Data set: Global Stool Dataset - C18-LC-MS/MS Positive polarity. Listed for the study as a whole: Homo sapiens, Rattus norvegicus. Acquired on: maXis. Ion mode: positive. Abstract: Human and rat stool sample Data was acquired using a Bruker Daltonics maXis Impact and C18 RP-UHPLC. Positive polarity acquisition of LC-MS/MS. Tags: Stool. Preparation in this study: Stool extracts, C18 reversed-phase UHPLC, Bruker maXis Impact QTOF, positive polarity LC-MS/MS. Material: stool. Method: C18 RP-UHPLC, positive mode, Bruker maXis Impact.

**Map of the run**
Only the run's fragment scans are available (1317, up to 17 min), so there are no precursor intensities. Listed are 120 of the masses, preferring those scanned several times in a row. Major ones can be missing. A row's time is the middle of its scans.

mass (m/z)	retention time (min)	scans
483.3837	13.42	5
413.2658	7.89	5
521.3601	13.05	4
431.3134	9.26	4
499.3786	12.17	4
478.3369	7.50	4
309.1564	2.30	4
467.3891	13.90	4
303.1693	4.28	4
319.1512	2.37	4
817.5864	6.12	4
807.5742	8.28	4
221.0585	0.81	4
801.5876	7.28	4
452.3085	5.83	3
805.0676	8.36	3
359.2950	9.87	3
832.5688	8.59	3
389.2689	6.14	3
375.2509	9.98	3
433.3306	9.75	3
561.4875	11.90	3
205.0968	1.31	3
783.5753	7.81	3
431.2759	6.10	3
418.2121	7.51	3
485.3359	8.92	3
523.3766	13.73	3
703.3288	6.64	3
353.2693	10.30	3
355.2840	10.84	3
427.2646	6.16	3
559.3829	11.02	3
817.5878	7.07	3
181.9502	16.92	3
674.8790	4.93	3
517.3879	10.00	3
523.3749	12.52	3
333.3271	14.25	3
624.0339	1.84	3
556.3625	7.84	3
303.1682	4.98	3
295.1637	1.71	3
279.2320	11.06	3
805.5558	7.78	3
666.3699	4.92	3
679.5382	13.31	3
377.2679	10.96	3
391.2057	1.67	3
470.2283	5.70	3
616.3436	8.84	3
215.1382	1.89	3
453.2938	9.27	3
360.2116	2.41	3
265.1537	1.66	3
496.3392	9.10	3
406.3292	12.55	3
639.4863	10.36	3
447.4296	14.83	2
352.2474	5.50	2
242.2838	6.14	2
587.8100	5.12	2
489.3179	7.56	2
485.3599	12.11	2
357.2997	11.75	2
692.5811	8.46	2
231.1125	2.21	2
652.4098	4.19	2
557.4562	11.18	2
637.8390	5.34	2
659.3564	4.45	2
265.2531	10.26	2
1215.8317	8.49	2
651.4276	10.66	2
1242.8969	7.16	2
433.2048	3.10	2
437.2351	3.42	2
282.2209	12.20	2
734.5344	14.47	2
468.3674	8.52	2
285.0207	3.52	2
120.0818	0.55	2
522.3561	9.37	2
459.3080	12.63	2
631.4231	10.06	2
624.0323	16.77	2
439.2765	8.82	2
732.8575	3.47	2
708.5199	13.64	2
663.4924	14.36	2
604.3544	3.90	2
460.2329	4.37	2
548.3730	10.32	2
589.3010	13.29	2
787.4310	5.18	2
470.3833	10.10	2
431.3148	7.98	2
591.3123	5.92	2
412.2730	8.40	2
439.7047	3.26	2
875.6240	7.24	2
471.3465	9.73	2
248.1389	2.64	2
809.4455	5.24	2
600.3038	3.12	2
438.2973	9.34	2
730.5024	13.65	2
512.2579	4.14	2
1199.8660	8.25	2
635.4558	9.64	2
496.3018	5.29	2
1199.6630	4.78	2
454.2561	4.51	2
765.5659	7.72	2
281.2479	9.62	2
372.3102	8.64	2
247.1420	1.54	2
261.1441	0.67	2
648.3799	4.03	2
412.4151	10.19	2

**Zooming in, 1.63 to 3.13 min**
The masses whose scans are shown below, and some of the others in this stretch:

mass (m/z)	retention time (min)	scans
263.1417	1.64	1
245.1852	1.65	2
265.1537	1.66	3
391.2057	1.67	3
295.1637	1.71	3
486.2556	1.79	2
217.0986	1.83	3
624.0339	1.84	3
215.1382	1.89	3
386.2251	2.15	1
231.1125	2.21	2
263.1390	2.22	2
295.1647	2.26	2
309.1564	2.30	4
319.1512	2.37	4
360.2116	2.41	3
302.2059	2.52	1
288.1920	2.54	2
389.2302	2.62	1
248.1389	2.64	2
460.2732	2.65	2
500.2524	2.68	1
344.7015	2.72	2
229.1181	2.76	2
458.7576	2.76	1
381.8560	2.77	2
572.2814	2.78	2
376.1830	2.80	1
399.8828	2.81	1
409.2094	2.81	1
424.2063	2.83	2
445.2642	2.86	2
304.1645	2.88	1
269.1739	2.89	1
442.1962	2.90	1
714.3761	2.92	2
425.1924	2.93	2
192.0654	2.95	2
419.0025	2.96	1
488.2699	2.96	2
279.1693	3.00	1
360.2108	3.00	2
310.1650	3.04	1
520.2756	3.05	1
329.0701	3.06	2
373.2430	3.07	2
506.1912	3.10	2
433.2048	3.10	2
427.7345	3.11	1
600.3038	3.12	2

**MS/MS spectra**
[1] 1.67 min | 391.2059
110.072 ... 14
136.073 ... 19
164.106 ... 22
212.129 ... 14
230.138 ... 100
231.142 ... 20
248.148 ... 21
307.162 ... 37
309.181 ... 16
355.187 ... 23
C17H31N2O8+; most likely C17H30N2O8 as [M+H]+. No structure assigned. This scan alone may not settle the call. (p = 0.86).
Peak assignments: 164.106 C10H14NO+; 230.138 C11H20NO4+; 248.148 C11H22NO5+; 309.181 C16H25N2O4+; 355.187 C17H27N2O6+ loss of 2 H2O
Chance of each structure for C17H30N2O8 [M+H]+: 0.14 CC(C)CC(NCC(=O)C(O)C(O)C(O)CO)C(=O)N1CCCC1C(=O)O (in silico); 0.86 something else

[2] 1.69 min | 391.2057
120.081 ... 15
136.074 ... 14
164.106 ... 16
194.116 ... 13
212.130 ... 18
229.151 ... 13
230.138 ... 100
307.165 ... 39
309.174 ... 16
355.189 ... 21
C17H31N2O8+; most likely C17H30N2O8 as [M+H]+. No structure assigned. (p = 0.81). Class: Carboxylic acids and derivatives. This scan alone may not settle the call.
Peak assignments: 120.081 C8H10N+; 164.106 C10H14NO+; 194.116 C11H16NO2+; 212.130 C14H16N2+•; 230.138 C11H20NO4+; 307.165 C16H23N2O4+
Chance of each structure for C17H30N2O8 [M+H]+: 0.14 CC(C)CC(NCC(=O)C(O)C(O)C(O)CO)C(=O)N1CCCC1C(=O)O (in silico); 0.86 something else

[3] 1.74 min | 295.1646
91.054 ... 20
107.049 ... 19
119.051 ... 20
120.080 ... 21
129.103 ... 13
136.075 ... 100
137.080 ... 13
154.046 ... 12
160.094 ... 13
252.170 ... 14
Tentatively H-Leu-Tyr-OH, CC(C)CC(N)C(=O)NC(Cc1ccc(O)cc1)C(=O)O or a related isomer (C15H22N2O4, [M+H]+). (p = 0.56).
Peak assignments: 91.054 C7H7+; 107.049 C7H7O+; 120.080 C8H10N+; 136.075 C8H10NO+

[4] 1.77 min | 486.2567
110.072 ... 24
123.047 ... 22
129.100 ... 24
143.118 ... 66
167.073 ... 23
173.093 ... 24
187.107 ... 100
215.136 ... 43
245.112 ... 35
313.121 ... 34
Fragments with one fitting formula: 143.118 C7H15N2O+.

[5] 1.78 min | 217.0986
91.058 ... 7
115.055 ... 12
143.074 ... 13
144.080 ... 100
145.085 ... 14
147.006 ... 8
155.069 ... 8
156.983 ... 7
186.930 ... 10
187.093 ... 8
Unassigned.

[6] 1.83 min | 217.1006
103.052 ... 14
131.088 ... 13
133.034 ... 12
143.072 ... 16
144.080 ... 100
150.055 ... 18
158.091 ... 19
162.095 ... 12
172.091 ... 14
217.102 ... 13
Not annotated.

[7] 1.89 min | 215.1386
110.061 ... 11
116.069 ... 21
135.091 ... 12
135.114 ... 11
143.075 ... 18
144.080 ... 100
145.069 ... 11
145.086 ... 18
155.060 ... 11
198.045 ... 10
Ion formula probably C10H19N2O3+. (p = 0.56).
Peak assignments: 110.061 C6H8NO+; 135.091 C8H11N2+; 144.080 C10H10N+; 145.086 C7H13O3+ loss of C3H6N2

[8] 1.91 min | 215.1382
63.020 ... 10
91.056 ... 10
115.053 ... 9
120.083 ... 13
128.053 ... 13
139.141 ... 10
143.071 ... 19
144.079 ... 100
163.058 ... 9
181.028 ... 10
Ion formula probably C10H19N2O3+. This scan alone may not settle the call. (p = 0.77).
Peak assignments: 115.053 C9H7+; 143.071 C7H11O3+ loss of C3H8N2; 144.079 C10H10N+

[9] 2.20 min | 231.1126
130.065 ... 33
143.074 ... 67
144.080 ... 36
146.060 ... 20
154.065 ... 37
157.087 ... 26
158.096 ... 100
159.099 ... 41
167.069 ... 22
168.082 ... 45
Composition C13H15N2O2+; not identified further.

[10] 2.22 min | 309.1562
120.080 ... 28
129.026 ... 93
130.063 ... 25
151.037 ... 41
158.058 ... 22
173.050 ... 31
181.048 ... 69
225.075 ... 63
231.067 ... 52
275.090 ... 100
Fragments with one fitting formula: 120.080 C8H10N+. Possible markers: 120.080 (phenylalanine immonium).

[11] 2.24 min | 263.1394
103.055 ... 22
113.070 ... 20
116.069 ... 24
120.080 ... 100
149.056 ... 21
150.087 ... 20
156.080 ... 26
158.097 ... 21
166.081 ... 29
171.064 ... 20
Ion formula probably C14H19N2O3+.

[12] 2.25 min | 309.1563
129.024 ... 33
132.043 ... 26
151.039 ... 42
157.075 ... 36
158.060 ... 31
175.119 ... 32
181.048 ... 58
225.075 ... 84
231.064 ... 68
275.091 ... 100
Fragments with one fitting formula: 157.075 C10H9N2+.

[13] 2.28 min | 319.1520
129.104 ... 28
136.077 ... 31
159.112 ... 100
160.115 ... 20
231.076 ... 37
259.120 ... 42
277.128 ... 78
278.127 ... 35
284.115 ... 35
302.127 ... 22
Ion formula probably C14H19N6O3+. This scan alone may not settle the call. (p = 0.51).
Peak assignments: 159.112 C7H15N2O2+; 231.076 C12H11N2O3+ loss of C2H8N4; 277.128 C13H17N4O3+ loss of CH2N2; 284.115 C14H14N5O2+ loss of H2O + NH3

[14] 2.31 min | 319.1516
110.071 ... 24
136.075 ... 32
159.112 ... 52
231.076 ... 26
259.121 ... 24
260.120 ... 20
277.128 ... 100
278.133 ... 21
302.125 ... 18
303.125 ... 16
Ion formula probably C14H19N6O3+. This scan alone may not settle the call. (p = 0.64).
Peak assignments: 110.071 C5H8N3+; 136.075 C8H10NO+; 159.112 C7H15N2O2+; 231.076 C12H11N2O3+ loss of C2H8N4; 277.128 C13H17N4O3+ loss of CH2N2; 302.125 C14H16N5O3+ loss of NH3

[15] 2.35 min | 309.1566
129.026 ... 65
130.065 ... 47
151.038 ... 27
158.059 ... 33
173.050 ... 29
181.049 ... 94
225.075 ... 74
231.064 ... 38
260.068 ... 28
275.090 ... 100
Fragments with one fitting formula: 130.065 C9H8N+. Possible markers: 130.065 (indole methylene).

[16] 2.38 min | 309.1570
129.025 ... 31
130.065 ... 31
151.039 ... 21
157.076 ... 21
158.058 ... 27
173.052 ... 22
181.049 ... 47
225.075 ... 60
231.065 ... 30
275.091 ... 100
Fragments with one fitting formula: 157.076 C10H9N2+, 130.065 C9H8N+. Possible markers: 130.065 (indole methylene).

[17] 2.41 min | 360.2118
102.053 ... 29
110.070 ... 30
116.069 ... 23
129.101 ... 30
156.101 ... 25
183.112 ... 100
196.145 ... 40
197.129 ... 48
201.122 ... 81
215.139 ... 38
Ion formula probably C16H30N3O6+. This scan alone may not settle the call.

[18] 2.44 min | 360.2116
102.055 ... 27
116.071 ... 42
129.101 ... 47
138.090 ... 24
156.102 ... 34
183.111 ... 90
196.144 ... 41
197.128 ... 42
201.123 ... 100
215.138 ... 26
Ion formula probably C16H30N3O6+. This scan alone may not settle the call. (p = 0.78).
Peak assignments: 102.055 C4H8NO2+; 129.101 C6H13N2O+; 156.102 C8H14NO2+; 183.111 C9H15N2O2+; 196.144 C10H18N3O+; 197.128 C10H17N2O2+; 201.123 C9H17N2O3+; 215.138 C10H19N2O3+
Chance of each structure for C16H29N3O6 [M+H]+: 0.10 Leu-Glu-Val, CC(C)CC(N)C(=O)NC(CCC(=O)O)C(=O)NC(C(=O)O)C(C)C; 0.06 Val-Glu-Ile, CCC(C)C(NC(=O)C(CCC(=O)O)NC(=O)C(N)C(C)C)C(=O)O; 0.05 Glu-Val-Leu, CC(C)CC(NC(=O)C(NC(=O)C(N)CCC(=O)O)C(C)C)C(=O)O; 0.05 Ile-Glu-Val, CCC(C)C(N)C(=O)NC(CCC(=O)O)C(=O)NC(C(=O)O)C(C)C; 0.74 something else

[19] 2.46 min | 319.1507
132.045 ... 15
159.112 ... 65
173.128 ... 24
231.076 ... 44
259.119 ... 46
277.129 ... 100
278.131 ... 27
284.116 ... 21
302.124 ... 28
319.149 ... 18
Ion formula probably C14H19N6O3+. (p = 0.74).
Peak assignments: 132.045 C8H6NO+; 159.112 C7H15N2O2+; 231.076 C12H11N2O3+ loss of C2H8N4; 259.119 C13H15N4O2+ loss of CH4N2O; 277.129 C13H17N4O3+ loss of CH2N2; 302.124 C14H16N5O3+ loss of NH3; 319.149 C14H19N6O3+ precursor

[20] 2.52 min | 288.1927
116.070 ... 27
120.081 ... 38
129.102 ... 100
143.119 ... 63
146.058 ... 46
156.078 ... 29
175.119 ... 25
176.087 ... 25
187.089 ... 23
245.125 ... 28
Ion formula probably C13H26N3O4+. This scan alone may not settle the call.

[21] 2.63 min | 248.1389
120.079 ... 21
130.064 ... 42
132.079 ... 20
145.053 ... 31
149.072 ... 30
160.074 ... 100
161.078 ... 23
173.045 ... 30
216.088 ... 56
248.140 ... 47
Ion formula probably C13H18N3O2+.

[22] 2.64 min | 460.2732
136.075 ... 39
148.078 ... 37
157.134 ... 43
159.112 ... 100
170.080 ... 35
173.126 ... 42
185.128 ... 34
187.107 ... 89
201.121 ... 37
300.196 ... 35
Ion formula probably C20H38N5O7+. This scan alone may not settle the call. (p = 0.62).
Peak assignments: 136.075 C8H10NO+; 157.134 C8H17N2O+; 159.112 C7H15N2O2+; 170.080 C8H12NO3+; 185.128 C9H17N2O2+; 187.107 C8H15N2O3+

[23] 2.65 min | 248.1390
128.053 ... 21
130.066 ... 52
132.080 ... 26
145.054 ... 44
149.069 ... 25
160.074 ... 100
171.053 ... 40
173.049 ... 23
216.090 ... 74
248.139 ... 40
Fragments with one fitting formula: 132.080 C9H10N+.

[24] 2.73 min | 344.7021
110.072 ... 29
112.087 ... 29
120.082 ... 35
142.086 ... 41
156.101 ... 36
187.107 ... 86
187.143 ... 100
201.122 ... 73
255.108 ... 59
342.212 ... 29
Unassigned.

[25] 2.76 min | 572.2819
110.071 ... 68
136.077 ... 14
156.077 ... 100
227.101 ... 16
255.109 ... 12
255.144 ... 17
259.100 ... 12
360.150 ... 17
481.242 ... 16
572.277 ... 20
Fragments with one fitting formula: 110.071 C5H8N3+. Possible markers: 110.071 (histidine immonium).

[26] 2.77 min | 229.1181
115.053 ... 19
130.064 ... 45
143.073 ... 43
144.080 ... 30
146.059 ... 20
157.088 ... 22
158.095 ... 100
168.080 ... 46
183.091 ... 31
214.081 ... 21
Fragments with one fitting formula: 158.095 C11H12N+.

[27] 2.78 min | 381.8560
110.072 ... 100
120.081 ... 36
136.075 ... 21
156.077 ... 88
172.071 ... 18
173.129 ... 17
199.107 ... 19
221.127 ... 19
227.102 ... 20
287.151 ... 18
Fragments with one fitting formula: 172.071 C6H10N3O3+, 120.081 C8H10N+. Possible markers: 120.081 (phenylalanine immonium).

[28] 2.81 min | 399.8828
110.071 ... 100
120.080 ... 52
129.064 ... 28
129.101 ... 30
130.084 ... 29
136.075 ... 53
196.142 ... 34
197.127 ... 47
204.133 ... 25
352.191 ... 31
Fragments with one fitting formula: 120.080 C8H10N+, 110.071 C5H8N3+. Possible markers: 120.080 (phenylalanine immonium), 110.071 (histidine immonium).

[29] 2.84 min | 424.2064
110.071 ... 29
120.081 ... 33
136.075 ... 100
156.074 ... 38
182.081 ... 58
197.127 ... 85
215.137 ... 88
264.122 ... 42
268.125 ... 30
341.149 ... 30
Tentatively Glu-Leu-Tyr, CC(C)CC(NC(=O)C(N)CCC(=O)O)C(=O)NC(Cc1ccc(O)cc1)C(=O)O or a related isomer (C20H29N3O7, [M+H]+). (p = 0.50).
Peak assignments: 110.071 C5H8N3+; 120.081 C8H10N+; 136.075 C8H10NO+; 182.081 C9H12NO3+; 197.127 C10H17N2O2+; 264.122 C14H18NO4+; 341.149 C19H21N2O4+
Chance of each structure for C20H29N3O7 [M+H]+: 0.31 Glu-Leu-Tyr, CC(C)CC(NC(=O)C(N)CCC(=O)O)C(=O)NC(Cc1ccc(O)cc1)C(=O)O; 0.12 Leu-Glu-Tyr, CC(C)CC(N)C(=O)NC(CCC(=O)O)C(=O)NC(Cc1ccc(O)cc1)C(=O)O; 0.06 Ile-Glu-Tyr, CCC(C)C(N)C(=O)NC(CCC(=O)O)C(=O)NC(Cc1ccc(O)cc1)C(=O)O; 0.05 Glu-Ile-Tyr, CCC(C)C(NC(=O)C(N)CCC(=O)O)C(=O)NC(Cc1ccc(O)cc1)C(=O)O; 0.46 something else

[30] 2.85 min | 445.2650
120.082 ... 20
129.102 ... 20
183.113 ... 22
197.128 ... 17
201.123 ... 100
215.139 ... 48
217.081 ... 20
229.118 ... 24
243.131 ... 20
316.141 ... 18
Ion formula probably C20H37N4O7+. (p = 0.54).
Peak assignments: 129.102 C6H13N2O+; 183.113 C9H15N2O2+; 197.128 C10H17N2O2+; 201.123 C9H17N2O3+; 215.139 C10H19N2O3+; 217.081 C8H13N2O5+; 229.118 C10H17N2O4+; 316.141 C17H20N2O4+•

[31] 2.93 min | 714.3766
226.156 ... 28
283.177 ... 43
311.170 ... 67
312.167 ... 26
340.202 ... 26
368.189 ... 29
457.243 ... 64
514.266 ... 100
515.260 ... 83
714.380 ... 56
C30H52N9O11+; most likely C30H51N9O11 as [M+H]+. No structure assigned. This scan alone may not settle the call. (p = 0.84).
Peak assignments: 340.202 C20H26N3O2+; 714.380 C30H52N9O11+ precursor

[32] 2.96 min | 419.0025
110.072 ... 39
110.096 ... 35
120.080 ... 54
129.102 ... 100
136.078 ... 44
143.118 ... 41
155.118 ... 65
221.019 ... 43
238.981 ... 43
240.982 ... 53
Fragments with one fitting formula: 155.118 C8H15N2O+, 143.118 C7H15N2O+, 120.080 C8H10N+, 110.096 C7H12N+. Possible markers: 120.080 (phenylalanine immonium).

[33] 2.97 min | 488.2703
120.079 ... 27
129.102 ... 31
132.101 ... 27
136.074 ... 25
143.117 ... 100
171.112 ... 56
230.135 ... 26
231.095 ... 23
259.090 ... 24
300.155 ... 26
C21H38N5O8+; most likely C21H37N5O8 as [M+H]+. No structure assigned. This scan alone may not settle the call. (p = 0.89).
Peak assignments: 129.102 C6H13N2O+; 132.101 C6H14NO2+; 136.074 C6H8N4+•; 143.117 C7H15N2O+; 171.112 C8H15N2O2+; 231.095 C7H13N5O4+•; 259.090 C8H13N5O5+•; 300.155 C13H22N3O5+

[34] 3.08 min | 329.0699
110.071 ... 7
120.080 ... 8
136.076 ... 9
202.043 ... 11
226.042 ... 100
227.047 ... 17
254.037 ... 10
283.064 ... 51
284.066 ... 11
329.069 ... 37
Tentatively Cabbage identification factor 2, O=C(O)CNC(=O)C1CSc2ncc3c4ccccc4nc-3n21 (C15H12N4O3S, [M+H]+). (p = 0.61).
Peak assignments: 110.071 C5H8N3+; 202.043 C10H8N3S+; 226.042 C12H8N3S+; 254.037 C13H8N3OS+ loss of C2H5NO2; 283.064 C14H11N4OS+ loss of CH2O2; 329.069 C15H13N4O3S+ precursor
Chance of each structure for C15H12N4O3S [M+H]+: 0.61 Cabbage identification factor 2, O=C(O)CNC(=O)C1CSc2ncc3c4ccccc4nc-3n21; 0.39 something else

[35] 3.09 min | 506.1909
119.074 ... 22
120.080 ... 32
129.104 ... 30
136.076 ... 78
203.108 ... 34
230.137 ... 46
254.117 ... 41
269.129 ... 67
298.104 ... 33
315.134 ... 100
C27H28N3O7+; most likely C27H27N3O7 as [M+H]+. No structure assigned. (p = 0.89). Class: Carboxylic acids and derivatives. This scan alone may not settle the call.
Peak assignments: 120.080 C8H10N+; 230.137 C11H20NO4+; 254.117 C16H16NO2+; 269.129 C16H17N2O2+; 298.104 C14H18O7+•; 315.134 C17H19N2O4+
Chance of each structure for C27H27N3O7 [M+H]+: 0.12 NC1Cc2ccc(O)c(c2)Oc2ccc(cc2)CC(C(=O)O)NC(=O)C(Cc2ccc(O)cc2)NC1=O (in silico); 0.88 something else

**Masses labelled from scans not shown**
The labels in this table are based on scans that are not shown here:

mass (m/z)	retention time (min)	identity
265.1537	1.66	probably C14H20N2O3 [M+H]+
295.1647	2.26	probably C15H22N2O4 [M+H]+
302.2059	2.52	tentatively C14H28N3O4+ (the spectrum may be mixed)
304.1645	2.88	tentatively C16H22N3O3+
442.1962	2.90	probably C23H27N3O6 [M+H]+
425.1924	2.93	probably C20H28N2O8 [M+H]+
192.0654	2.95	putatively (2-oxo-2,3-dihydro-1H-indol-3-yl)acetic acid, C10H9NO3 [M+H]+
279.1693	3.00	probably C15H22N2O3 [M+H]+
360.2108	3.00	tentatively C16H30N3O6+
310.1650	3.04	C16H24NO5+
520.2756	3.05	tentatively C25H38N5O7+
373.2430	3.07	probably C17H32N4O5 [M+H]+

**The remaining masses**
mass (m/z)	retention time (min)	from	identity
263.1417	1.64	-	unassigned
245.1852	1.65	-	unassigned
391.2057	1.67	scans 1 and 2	probably C17H30N2O8 [M+H]+
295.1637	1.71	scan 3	tentatively H-Leu-Tyr-OH or an isomer, C15H22N2O4 [M+H]+
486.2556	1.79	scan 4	unassigned
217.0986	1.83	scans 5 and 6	unassigned
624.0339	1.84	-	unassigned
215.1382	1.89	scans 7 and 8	tentatively C10H19N2O3+
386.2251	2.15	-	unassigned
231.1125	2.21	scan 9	probably C13H15N2O2+
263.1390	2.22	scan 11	tentatively C14H19N2O3+
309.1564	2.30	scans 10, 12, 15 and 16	unassigned
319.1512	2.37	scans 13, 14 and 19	tentatively C14H19N6O3+
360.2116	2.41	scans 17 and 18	tentatively C16H30N3O6+
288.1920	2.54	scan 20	tentatively C13H26N3O4+
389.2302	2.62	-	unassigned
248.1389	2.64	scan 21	tentatively C13H18N3O2+
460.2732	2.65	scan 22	tentatively C20H38N5O7+
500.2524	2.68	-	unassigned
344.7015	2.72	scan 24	unassigned
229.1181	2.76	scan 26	unassigned
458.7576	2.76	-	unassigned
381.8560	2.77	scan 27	unassigned
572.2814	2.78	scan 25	unassigned
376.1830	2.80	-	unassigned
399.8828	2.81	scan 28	unassigned
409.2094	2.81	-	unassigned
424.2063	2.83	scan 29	tentatively Glu-Leu-Tyr or an isomer, C20H29N3O7 [M+H]+
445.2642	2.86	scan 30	tentatively C20H37N4O7+
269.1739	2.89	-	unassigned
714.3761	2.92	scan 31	probably C30H51N9O11 [M+H]+
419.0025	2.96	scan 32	unassigned
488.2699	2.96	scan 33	probably C21H37N5O8 [M+H]+
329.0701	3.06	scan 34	tentatively Cabbage identification factor 2, C15H12N4O3S [M+H]+
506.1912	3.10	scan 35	probably C27H27N3O7 [M+H]+
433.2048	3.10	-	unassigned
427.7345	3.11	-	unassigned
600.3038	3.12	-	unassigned